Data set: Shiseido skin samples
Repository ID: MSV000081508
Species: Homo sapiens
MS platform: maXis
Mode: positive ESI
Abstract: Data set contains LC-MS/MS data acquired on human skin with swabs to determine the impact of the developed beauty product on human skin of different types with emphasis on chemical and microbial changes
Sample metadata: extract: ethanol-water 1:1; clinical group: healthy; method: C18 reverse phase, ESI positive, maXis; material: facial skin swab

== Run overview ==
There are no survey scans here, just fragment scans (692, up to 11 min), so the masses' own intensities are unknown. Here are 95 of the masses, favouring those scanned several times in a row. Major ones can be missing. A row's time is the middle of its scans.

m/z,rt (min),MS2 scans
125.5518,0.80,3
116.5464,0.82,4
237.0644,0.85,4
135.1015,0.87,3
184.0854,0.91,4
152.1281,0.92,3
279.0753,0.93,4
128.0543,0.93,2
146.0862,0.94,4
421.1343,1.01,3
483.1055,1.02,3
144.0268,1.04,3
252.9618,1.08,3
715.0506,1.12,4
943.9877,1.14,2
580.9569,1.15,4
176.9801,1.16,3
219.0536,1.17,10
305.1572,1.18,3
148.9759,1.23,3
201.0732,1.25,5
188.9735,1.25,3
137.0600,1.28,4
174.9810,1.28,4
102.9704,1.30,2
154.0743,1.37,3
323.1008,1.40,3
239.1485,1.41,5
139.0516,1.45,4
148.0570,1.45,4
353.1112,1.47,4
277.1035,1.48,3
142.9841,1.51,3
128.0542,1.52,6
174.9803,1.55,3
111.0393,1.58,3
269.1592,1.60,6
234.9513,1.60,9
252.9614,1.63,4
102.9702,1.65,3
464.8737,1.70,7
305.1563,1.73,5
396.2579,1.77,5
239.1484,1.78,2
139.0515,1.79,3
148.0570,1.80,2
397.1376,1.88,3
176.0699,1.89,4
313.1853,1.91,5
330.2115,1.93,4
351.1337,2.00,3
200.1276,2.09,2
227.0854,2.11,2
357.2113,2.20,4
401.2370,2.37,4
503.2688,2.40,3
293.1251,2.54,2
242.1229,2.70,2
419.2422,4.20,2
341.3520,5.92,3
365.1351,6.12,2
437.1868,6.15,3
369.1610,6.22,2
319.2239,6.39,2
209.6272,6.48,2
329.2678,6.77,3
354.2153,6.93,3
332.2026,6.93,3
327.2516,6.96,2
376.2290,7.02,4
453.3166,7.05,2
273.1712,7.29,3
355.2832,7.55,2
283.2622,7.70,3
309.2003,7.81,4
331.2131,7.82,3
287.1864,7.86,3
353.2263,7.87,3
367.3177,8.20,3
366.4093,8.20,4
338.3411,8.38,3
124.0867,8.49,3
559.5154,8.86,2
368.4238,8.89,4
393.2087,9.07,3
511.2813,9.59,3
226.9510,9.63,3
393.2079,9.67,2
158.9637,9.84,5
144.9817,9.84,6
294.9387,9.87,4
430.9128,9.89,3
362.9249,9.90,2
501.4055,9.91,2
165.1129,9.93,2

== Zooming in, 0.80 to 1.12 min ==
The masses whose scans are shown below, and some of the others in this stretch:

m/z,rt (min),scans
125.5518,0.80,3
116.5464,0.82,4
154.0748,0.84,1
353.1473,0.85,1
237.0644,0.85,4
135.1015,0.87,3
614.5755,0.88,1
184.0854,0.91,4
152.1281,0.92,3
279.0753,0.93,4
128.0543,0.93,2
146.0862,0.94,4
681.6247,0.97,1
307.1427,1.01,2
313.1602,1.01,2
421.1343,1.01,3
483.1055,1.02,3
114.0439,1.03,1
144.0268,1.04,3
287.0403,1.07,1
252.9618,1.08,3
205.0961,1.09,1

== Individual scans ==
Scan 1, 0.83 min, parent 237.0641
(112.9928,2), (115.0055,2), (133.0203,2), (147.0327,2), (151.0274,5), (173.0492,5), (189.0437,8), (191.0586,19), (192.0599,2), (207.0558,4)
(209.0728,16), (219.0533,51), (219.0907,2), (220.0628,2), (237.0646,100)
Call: Likely formula C14H8N2O2 ([M+H]+, ion C14H9N2O2+). A better scan would help confirm this.
Ranked candidates for C14H8N2O2 [M+H]+:
- O=c1[nH]c2cc3c4c(cccc4c2[nH]c1=O)C=C3 (0.20)
- O=c1ccc2nc(O)cc3c4ccccc4n1c23 (0.08)
- O=c1cccc(C#CC#Cc2cccc(=O)[nH]2)[nH]1 (0.06)
- none of these (0.66)
Fragment ions:
- 191.0586: C13H7N2+ (loss of CH2O2)
- 207.0558: C13H7N2O+ (loss of CH2O)
- 209.0728: C13H9N2O+ (loss of CO)
- 237.0646: C14H9N2O2+ precursor

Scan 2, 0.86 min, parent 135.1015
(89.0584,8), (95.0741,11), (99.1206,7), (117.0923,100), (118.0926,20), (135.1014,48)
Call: Likely formula C6H14O3 ([M+H]+, ion C6H15O3+).
Fragment ions:
- 89.0584: C4H9O2+ (loss of C2H6O)
- 117.0923: C6H13O2+ (loss of H2O)
- 135.1014: C6H15O3+ precursor

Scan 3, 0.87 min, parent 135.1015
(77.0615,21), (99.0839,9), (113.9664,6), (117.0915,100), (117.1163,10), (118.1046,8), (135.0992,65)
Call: Losses from the precursor: H2O to 117.0915. Formula candidates: C6H15O3+ 0.85. Top candidate: [M+H]+ of C6H14O3. Assuming C6H15O3+: peaks explained: 117.0915 C6H13O2+, 77.0615 C3H9O2+. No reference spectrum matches.

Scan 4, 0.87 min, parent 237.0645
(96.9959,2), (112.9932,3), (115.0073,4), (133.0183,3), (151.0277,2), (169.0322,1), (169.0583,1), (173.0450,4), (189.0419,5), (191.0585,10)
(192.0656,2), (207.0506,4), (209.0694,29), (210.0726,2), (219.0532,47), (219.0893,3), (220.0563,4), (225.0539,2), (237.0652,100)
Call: Reads as metal adduct ion.

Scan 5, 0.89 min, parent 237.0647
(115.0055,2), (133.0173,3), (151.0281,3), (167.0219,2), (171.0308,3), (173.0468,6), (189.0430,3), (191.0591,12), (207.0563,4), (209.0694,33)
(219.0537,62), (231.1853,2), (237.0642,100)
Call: Likely formula C14H8N2O2 ([M+H]+, ion C14H9N2O2+). A better scan would help confirm this.
Ranked candidates for C14H8N2O2 [M+H]+:
- O=c1[nH]c2cc3c4c(cccc4c2[nH]c1=O)C=C3 (0.20)
- O=c1ccc2nc(O)cc3c4ccccc4n1c23 (0.08)
- O=c1cccc(C#CC#Cc2cccc(=O)[nH]2)[nH]1 (0.06)
- none of these (0.66)
Fragment ions:
- 191.0591: C13H7N2+ (loss of CH2O2)
- 207.0563: C13H7N2O+ (loss of CH2O)
- 209.0694: C13H9N2O+ (loss of CO)
- 237.0642: C14H9N2O2+ precursor

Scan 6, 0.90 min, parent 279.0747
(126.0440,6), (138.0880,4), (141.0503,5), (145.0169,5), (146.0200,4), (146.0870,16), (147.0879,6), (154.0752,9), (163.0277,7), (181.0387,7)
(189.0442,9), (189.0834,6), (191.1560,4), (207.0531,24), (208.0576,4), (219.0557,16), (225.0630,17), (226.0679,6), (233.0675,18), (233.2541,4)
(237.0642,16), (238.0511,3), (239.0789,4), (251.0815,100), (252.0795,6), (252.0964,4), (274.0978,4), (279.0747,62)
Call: Ion formula probably C16H11N2O3+. A better scan would help confirm this.
Fragment ions:
- 207.0531: C13H7N2O+ (loss of C3H4O2)
- 237.0642: C14H9N2O2+ (loss of C2H2O)
- 251.0815: C15H11N2O2+ (loss of CO)
- 279.0747: C16H11N2O3+ precursor

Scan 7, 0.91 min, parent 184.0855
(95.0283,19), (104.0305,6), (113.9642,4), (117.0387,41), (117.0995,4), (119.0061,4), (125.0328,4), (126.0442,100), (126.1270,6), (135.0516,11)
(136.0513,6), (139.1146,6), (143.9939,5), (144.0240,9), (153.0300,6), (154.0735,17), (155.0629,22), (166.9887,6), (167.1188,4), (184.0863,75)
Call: Losses from the precursor: CH2O to 154.0735. Formula: undetermined. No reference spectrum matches.

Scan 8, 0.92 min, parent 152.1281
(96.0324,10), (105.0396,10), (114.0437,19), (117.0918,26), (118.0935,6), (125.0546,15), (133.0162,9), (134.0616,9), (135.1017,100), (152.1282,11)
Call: Appears at about the same time as scan 2, and the two masses fit one molecule, C6H14O3, as [M+H]+ there and [M+NH4]+ here. So this ion is probably C6H18NO3+.
Ranked candidates for C6H14O3 [M+NH4]+:
- 1,1'-oxydi-2-propanol, CC(O)COCC(C)O (0.12)
- 2-(2-Ethoxyethoxy)ethanol, CCOCCOCCO (0.09)
- none of these (0.79)
Fragment ions:
- 117.0918: C6H13O2+ (loss of H2O + NH3)
- 135.1017: C6H15O3+ (loss of NH3)
- 152.1282: C6H18NO3+ precursor

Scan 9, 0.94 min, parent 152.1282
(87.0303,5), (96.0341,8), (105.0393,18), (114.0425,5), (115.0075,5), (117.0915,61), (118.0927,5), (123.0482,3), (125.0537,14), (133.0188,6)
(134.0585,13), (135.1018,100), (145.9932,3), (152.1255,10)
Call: Elutes with scan 2, and the two masses fit one molecule, C6H14O3, as [M+H]+ there and [M+NH4]+ here. That would make the ion C6H18NO3+.
Ranked candidates for C6H14O3 [M+NH4]+:
- 1,1'-oxydi-2-propanol, CC(O)COCC(C)O (0.12)
- 2-(2-Ethoxyethoxy)ethanol, CCOCCOCCO (0.09)
- none of these (0.79)
Fragment ions:
- 117.0915: C6H13O2+ (loss of H2O + NH3)
- 135.1018: C6H15O3+ (loss of NH3)

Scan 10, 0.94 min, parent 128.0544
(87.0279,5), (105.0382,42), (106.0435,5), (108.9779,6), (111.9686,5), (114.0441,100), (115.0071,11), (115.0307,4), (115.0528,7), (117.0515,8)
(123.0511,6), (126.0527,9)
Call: Ion formula probably C6H10NS+. A better scan would help confirm this. Much of the strong signal is not assigned to this ion.

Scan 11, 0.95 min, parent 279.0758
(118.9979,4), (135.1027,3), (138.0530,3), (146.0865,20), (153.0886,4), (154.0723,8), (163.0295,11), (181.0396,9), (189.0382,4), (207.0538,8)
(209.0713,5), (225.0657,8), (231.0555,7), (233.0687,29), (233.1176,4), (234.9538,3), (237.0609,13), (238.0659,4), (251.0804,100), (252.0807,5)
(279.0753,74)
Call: Ion formula probably C16H11N2O3+. A better scan would help confirm this.
Fragment ions:
- 207.0538: C13H7N2O+ (loss of C3H4O2)
- 209.0713: C13H9N2O+ (loss of C3H2O2)
- 225.0657: C13H9N2O2+ (loss of C3H2O)
- 233.0687: C15H9N2O+ (loss of CH2O2)
- 251.0804: C15H11N2O2+ (loss of CO)
- 279.0753: C16H11N2O3+ precursor

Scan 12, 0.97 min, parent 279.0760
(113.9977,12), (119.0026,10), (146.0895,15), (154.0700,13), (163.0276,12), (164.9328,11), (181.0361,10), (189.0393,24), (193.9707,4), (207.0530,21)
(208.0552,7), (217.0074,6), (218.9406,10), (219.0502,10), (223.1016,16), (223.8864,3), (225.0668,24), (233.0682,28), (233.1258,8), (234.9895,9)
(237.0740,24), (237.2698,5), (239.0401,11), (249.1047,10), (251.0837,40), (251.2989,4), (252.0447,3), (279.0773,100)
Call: Ion formula probably C16H11N2O3+. A better scan would help confirm this.

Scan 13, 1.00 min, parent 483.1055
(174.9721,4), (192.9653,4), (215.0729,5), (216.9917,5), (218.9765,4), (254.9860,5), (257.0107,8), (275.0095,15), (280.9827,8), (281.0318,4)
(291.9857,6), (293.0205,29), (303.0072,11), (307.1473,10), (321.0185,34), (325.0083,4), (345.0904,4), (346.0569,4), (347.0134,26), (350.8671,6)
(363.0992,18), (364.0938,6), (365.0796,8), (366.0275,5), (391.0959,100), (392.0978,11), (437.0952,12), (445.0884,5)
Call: Formula candidates: C21H24O11P+ 0.14. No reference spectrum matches.

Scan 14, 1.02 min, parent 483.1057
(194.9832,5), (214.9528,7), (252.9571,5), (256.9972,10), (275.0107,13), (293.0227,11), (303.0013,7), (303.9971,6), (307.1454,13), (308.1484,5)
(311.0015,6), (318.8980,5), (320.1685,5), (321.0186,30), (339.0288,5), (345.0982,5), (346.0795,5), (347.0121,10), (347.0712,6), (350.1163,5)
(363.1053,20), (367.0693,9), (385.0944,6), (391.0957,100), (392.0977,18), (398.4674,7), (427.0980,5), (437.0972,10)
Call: Losses from the precursor: CH2O2 to 437.0972. Formula candidates: C20H23N2O10S+ 0.26. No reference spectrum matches.

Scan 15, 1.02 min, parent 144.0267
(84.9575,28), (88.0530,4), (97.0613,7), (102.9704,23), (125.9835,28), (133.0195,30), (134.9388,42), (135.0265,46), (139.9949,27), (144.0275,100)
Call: Reads as inorganic or metal-containing ion. A better scan would help confirm this.

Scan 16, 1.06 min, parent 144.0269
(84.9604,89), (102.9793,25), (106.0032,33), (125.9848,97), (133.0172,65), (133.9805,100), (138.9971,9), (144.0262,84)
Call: Reads as inorganic or metal-containing ion. A better scan would help confirm this.

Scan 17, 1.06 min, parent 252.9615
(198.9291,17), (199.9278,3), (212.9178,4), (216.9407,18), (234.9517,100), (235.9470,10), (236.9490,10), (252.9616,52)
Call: Reads as inorganic or metal-containing ion.

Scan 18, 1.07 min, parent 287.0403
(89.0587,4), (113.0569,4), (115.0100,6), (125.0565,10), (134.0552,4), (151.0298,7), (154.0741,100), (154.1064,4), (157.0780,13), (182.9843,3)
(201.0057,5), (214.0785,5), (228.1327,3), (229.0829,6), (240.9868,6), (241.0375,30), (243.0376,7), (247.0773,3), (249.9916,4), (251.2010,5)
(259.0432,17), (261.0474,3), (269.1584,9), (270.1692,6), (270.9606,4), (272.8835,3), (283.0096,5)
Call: Level 4: C8H11F3N2O4P+.
Fragment ions:
- 240.9868: C7H5F3O4P+ (loss of CH6N2)
- 259.0432: C7H11F3N2O3P+ (loss of CO)

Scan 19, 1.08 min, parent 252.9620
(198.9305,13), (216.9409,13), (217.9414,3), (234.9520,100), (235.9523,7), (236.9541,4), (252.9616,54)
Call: Reads as inorganic or metal-containing ion.

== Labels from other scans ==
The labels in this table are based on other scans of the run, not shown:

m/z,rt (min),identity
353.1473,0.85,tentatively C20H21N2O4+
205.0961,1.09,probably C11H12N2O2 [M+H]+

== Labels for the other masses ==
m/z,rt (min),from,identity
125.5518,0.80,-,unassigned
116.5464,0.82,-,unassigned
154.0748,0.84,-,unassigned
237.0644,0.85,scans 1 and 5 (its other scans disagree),probably C14H8N2O2 [M+H]+
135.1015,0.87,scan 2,probably C6H14O3 [M+H]+
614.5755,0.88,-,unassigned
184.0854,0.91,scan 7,unassigned
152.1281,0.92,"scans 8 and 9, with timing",probably [M+NH4]+ of the molecule that gives 135.1015 (C6H14O3)
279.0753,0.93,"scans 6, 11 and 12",tentatively C16H11N2O3+
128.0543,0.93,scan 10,tentatively C6H10NS+ (the spectrum may be mixed)
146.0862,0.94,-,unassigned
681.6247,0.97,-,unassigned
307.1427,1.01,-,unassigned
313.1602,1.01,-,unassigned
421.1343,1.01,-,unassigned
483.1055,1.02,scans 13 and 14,unassigned
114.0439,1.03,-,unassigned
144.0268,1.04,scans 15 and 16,probably an inorganic or metal-containing ion
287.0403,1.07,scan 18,C8H11F3N2O4P+
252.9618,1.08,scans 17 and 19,probably an inorganic or metal-containing ion

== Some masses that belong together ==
- At 0.87 min, 2 masses probably come from one molecule, C6H14O3: 135.1015 [M+H]+ and 152.1281 [M+NH4]+.